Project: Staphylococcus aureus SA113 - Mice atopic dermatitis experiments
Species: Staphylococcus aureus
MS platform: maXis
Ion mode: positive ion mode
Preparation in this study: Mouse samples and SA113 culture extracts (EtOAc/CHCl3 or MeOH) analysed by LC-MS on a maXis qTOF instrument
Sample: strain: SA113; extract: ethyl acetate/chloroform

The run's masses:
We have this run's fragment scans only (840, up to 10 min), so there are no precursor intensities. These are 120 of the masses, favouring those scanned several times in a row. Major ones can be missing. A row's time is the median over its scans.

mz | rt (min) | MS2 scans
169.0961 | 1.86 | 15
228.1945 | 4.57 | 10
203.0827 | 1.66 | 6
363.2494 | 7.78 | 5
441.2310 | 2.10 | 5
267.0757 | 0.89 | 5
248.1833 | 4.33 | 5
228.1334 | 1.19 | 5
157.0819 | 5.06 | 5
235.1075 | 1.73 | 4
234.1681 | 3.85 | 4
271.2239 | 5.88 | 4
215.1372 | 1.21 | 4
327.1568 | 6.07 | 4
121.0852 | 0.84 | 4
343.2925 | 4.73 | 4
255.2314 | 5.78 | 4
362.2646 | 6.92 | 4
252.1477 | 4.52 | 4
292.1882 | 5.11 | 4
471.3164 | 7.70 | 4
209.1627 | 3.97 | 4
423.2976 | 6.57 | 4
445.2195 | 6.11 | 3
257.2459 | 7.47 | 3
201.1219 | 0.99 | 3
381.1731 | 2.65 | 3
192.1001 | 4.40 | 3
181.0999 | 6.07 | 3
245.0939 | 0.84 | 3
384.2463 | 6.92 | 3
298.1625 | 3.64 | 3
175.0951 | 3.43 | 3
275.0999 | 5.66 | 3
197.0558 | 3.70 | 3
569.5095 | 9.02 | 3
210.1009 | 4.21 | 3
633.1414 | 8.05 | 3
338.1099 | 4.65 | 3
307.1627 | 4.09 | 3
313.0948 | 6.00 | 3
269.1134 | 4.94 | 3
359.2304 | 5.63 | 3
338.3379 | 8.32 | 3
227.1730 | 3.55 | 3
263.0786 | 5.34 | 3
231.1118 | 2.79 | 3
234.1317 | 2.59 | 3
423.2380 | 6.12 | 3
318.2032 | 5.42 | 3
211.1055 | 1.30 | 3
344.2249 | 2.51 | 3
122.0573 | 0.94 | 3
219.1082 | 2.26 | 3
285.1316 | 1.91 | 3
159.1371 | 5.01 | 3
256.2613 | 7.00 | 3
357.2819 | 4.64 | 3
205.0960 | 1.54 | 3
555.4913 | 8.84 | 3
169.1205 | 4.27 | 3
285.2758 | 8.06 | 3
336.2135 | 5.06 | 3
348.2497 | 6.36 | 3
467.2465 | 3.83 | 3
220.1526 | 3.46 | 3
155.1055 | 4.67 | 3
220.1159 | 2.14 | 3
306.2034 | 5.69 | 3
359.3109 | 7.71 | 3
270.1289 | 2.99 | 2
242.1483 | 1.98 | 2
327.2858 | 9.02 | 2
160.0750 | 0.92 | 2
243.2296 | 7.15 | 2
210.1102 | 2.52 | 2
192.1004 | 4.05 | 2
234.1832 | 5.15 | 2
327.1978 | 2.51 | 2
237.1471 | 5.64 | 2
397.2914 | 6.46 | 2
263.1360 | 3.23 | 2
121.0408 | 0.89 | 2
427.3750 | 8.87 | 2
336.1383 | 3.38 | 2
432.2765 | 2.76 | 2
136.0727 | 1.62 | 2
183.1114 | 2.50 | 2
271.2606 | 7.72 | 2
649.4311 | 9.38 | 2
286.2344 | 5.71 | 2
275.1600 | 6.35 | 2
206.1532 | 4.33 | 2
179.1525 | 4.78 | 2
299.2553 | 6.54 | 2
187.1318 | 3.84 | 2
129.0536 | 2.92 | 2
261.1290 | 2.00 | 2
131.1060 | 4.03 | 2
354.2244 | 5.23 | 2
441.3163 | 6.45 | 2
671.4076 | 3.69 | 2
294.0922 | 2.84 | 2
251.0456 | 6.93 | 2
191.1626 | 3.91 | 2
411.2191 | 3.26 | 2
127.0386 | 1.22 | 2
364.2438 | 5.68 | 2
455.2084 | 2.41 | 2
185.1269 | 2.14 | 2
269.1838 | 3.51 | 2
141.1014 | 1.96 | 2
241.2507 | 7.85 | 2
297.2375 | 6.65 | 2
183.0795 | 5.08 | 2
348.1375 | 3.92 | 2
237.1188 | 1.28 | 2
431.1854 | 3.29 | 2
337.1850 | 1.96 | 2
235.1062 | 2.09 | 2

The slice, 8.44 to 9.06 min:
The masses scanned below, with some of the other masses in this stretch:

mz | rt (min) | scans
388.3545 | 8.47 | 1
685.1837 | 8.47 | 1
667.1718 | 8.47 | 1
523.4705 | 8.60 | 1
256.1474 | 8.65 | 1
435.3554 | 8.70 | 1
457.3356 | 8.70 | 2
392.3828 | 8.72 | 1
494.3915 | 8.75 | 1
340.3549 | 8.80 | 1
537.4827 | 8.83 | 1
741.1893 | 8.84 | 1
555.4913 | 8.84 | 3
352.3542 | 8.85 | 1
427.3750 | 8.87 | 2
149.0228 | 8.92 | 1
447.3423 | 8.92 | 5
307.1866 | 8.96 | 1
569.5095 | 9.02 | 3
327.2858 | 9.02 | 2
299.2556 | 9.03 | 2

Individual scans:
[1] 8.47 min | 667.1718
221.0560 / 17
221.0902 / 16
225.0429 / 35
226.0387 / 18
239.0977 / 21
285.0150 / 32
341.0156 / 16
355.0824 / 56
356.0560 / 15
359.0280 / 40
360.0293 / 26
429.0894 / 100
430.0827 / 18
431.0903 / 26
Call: Likely siloxane background ion. This scan alone may not settle the call.

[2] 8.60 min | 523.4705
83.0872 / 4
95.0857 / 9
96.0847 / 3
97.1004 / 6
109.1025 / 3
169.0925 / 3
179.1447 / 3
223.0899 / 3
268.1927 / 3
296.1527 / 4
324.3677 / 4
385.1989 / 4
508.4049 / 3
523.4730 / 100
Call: Low-mass fragments fit 109.1025 C8H13+, 97.1004 C7H13+, 83.0872 C6H11+.

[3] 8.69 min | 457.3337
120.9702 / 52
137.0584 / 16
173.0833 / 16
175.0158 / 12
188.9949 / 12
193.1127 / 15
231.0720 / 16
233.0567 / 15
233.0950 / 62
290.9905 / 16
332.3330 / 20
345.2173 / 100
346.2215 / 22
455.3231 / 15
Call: Best ion formula, uncertain: C24H51NaO4P+. This scan alone may not settle the call.

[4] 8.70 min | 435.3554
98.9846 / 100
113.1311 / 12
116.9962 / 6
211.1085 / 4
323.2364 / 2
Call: Likely formula C24H51O4P ([M+H]+, ion C24H52O4P+). Likely class: Organic phosphoric acids and derivatives.
Ranked candidates for C24H51O4P [M+H]+: didodecyl hydrogen phosphate, CCCCCCCCCCCCOP(=O)(O)OCCCCCCCCCCCC (0.29); dodecyl dihexyl phosphate, CCCCCCCCCCCCOP(=O)(OCCCCCC)OCCCCCC (0.10); Tris(2-ethylhexyl)phosphate, CCCCC(CC)COP(=O)(OCC(CC)CCCC)OCC(CC)CCCC (0.05); bis(2-butyloctyl) hydrogen phosphate, CCCCCCC(CCCC)COP(=O)(O)OCC(CCCC)CCCCCC (0.04); trioctyl phosphate, CCCCCCCCOP(=O)(OCCCCCCCC)OCCCCCCCC (0.03); something else (0.49)
Peaks: m/z 211.1085 C8H20O4P+; m/z 113.1311 C8H17+; m/z 98.9846 H4O4P+

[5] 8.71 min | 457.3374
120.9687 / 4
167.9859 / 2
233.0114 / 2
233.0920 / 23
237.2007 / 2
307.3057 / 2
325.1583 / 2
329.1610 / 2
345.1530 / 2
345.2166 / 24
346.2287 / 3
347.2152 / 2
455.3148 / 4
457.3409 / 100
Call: Comes out with scan 4, and together they fit one molecule, C24H51O4P, as [M+H]+ there and [M+Na]+ here. [M+Na]+ of C24H51O4P; best candidate, uncertain: Tris(2-ethylhexyl)phosphate, CCCCC(CC)COP(=O)(OCC(CC)CCCC)OCC(CC)CCCC. Likely class: Organic phosphoric acids and derivatives.
Ranked candidates for C24H51O4P [M+Na]+: Tris(2-ethylhexyl)phosphate, CCCCC(CC)COP(=O)(OCC(CC)CCCC)OCC(CC)CCCC (0.61); something else (0.39)
Peaks: m/z 457.3409 C24H51NaO4P+ (precursor); m/z 345.2166 C16H35NaO4P+

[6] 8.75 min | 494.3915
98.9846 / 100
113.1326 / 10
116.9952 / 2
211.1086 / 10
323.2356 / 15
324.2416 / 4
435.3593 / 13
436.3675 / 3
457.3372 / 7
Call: Low-mass fragments fit 113.1326 C8H17+. Ranked ion formulas (unconfirmed): C26H57NO5P+, score 0.11.

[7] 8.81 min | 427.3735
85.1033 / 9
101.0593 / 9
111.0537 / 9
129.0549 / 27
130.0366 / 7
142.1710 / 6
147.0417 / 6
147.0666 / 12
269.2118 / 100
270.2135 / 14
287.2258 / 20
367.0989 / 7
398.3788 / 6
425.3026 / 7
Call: Best ion formula, uncertain: C26H51O4+. This scan alone may not settle the call.
Peaks: m/z 269.2118 C16H29O3+; m/z 147.0666 C6H11O4+; m/z 129.0549 C6H9O3+; m/z 101.0593 C5H9O2+

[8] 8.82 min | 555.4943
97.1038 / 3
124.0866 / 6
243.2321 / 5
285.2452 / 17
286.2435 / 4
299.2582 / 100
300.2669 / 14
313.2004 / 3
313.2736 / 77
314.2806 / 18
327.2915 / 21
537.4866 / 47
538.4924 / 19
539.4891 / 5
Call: Likely formula C34H66O5 ([M+H]+, ion C34H67O5+). Likely class: Glycerolipids.
Peaks: m/z 537.4866 C34H65O4+ (loss of H2O); m/z 327.2915 C20H39O3+; m/z 313.2736 C19H37O3+; m/z 299.2582 C18H35O3+; m/z 285.2452 C17H33O3+; m/z 243.2321 C15H31O2+

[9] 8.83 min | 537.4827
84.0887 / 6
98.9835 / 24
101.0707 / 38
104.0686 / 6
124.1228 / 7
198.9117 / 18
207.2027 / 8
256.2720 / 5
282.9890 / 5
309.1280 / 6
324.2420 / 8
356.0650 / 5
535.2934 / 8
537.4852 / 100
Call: Ion formula C34H65O4+; adduct and structure open. This ion alone may not settle the call.

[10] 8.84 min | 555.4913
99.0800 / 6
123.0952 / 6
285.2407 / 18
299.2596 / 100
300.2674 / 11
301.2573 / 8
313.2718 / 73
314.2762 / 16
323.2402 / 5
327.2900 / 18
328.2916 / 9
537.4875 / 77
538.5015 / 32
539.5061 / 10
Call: Best ion formula, uncertain: C34H67O5+.
Peaks: m/z 537.4875 C34H65O4+ (loss of H2O); m/z 327.2900 C20H39O3+; m/z 313.2718 C19H37O3+; m/z 299.2596 C18H35O3+; m/z 285.2407 C17H33O3+; m/z 99.0800 C6H11O+

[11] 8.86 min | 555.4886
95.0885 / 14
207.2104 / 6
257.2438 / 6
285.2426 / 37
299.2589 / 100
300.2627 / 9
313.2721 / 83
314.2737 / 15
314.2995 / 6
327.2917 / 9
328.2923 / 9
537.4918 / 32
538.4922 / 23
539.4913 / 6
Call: Likely formula C34H66O5 ([M+H]+, ion C34H67O5+). Likely class: Glycerolipids.
Peaks: m/z 537.4918 C34H65O4+ (loss of H2O); m/z 327.2917 C20H39O3+; m/z 313.2721 C19H37O3+; m/z 299.2589 C18H35O3+; m/z 285.2426 C17H33O3+; m/z 207.2104 C15H27+

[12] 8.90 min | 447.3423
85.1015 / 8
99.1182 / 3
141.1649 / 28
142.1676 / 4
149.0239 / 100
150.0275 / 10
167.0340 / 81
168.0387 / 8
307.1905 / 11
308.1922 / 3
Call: Likely formula C28H46O4 ([M+H]+, ion C28H47O4+). Likely class: Benzene and substituted derivatives.
Ranked candidates for C28H46O4 [M+H]+: bis(3-ethyl-2-methylheptan-2-yl) benzene-1,2-dicarboxylate, CCCCC(CC)C(C)(C)OC(=O)c1ccccc1C(=O)OC(C)(C)C(CC)CCCC (0.07); bis(2-propylheptyl) benzene-1,2-dicarboxylate, CCCCCC(CCC)COC(=O)c1ccccc1C(=O)OCC(CCC)CCCCC (0.06); CC(CCC(=O)OC(C)(C)C)C1CCC2C3C(O)CC4CC(=O)CCC4(C)C3CCC12C (0.05); something else (0.82)
Peaks: m/z 307.1905 C18H27O4+; m/z 167.0340 C8H7O4+; m/z 149.0239 C8H5O3+; m/z 141.1649 C10H21+; m/z 85.1015 C6H13+

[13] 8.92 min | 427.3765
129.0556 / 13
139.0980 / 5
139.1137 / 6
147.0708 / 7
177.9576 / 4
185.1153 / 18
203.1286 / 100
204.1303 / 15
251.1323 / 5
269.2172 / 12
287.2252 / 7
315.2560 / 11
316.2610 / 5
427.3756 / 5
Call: Likely formula C26H50O4 ([M+H]+, ion C26H51O4+). Likely class: Fatty Acyls.
Peaks: m/z 427.3756 C26H51O4+ (precursor); m/z 315.2560 C18H35O4+; m/z 287.2252 C16H31O4+; m/z 203.1286 C10H19O4+; m/z 139.1137 C9H15O+; m/z 129.0556 C6H9O3+

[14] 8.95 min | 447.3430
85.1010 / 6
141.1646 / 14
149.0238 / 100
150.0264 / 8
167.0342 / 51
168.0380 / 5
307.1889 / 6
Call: Likely formula C28H46O4 ([M+H]+, ion C28H47O4+). Likely class: Benzene and substituted derivatives.
Ranked candidates for C28H46O4 [M+H]+: bis(3-ethyl-2-methylheptan-2-yl) benzene-1,2-dicarboxylate, CCCCC(CC)C(C)(C)OC(=O)c1ccccc1C(=O)OC(C)(C)C(CC)CCCC (0.07); bis(2-propylheptyl) benzene-1,2-dicarboxylate, CCCCCC(CCC)COC(=O)c1ccccc1C(=O)OCC(CCC)CCCCC (0.06); CC(CCC(=O)OC(C)(C)C)C1CCC2C3C(O)CC4CC(=O)CCC4(C)C3CCC12C (0.05); something else (0.82)
Peaks: m/z 307.1889 C18H27O4+; m/z 167.0342 C8H7O4+; m/z 149.0238 C8H5O3+; m/z 141.1646 C10H21+; m/z 85.1010 C6H13+

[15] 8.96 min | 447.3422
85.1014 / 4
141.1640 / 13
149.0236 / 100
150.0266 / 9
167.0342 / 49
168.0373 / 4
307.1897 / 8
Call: Likely formula C28H46O4 ([M+H]+, ion C28H47O4+). Likely class: Benzene and substituted derivatives.
Ranked candidates for C28H46O4 [M+H]+: bis(3-ethyl-2-methylheptan-2-yl) benzene-1,2-dicarboxylate, CCCCC(CC)C(C)(C)OC(=O)c1ccccc1C(=O)OC(C)(C)C(CC)CCCC (0.07); bis(2-propylheptyl) benzene-1,2-dicarboxylate, CCCCCC(CCC)COC(=O)c1ccccc1C(=O)OCC(CCC)CCCCC (0.06); CC(CCC(=O)OC(C)(C)C)C1CCC2C3C(O)CC4CC(=O)CCC4(C)C3CCC12C (0.05); something else (0.82)
Peaks: m/z 307.1897 C18H27O4+; m/z 167.0342 C8H7O4+; m/z 149.0236 C8H5O3+; m/z 141.1640 C10H21+; m/z 85.1014 C6H13+

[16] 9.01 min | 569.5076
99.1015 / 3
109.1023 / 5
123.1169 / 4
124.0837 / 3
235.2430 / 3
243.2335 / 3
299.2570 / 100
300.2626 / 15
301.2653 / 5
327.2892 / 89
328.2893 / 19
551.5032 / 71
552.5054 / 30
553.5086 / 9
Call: Best ion formula, uncertain: C35H69O5+.
Peaks: m/z 551.5032 C35H67O4+ (loss of H2O); m/z 327.2892 C20H39O3+; m/z 299.2570 C18H35O3+; m/z 123.1169 C9H15+; m/z 109.1023 C8H13+

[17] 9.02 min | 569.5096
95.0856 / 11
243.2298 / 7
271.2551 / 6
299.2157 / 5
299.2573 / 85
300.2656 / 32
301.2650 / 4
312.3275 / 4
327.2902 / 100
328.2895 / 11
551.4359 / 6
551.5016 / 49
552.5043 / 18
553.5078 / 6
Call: Best ion formula, uncertain: C35H69O5+.
Peaks: m/z 551.5016 C35H67O4+ (loss of H2O); m/z 327.2902 C20H39O3+; m/z 299.2573 C18H35O3+; m/z 95.0856 C7H11+

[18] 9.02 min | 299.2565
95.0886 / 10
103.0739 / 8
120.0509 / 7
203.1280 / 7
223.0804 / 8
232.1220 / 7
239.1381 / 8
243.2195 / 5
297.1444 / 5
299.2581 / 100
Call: Best ion formula, uncertain: C18H35O3+.

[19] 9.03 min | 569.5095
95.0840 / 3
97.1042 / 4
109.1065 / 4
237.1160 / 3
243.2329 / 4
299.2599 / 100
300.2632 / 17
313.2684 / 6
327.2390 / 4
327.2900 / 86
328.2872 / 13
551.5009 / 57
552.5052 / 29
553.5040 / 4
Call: Best ion formula, uncertain: C35H69O5+.
Peaks: m/z 551.5009 C35H67O4+ (loss of H2O); m/z 327.2900 C20H39O3+; m/z 299.2599 C18H35O3+; m/z 243.2329 C15H31O2+

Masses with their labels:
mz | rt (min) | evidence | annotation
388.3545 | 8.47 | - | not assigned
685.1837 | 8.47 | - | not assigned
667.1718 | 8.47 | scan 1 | probably a siloxane background ion
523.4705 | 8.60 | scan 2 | not assigned
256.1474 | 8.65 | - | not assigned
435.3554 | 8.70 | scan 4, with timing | probably [M+H]+ of the molecule that gives 457.3356 (tentatively Tris(2-ethylhexyl)phosphate), usually a lab contaminant
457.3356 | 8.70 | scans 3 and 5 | tentatively Tris(2-ethylhexyl)phosphate, C24H51O4P [M+Na]+, usually a lab contaminant
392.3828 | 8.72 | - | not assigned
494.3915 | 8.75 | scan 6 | not assigned
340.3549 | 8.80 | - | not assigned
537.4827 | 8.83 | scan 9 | probably C34H65O4+
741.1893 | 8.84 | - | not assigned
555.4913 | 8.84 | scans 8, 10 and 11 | probably C34H66O5 [M+H]+
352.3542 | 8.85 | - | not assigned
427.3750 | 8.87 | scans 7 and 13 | probably C26H50O4 [M+H]+
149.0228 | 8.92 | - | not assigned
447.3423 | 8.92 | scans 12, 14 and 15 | probably C28H46O4 [M+H]+
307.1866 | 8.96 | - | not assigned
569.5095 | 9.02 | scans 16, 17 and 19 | tentatively C35H69O5+
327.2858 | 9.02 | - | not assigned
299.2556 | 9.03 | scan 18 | tentatively C18H35O3+

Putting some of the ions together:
- At 8.70 min, 2 masses probably come from one molecule, tentatively Tris(2-ethylhexyl)phosphate (C24H51O4P), usually a lab contaminant: 457.3356 [M+Na]+ and 435.3554 [M+H]+.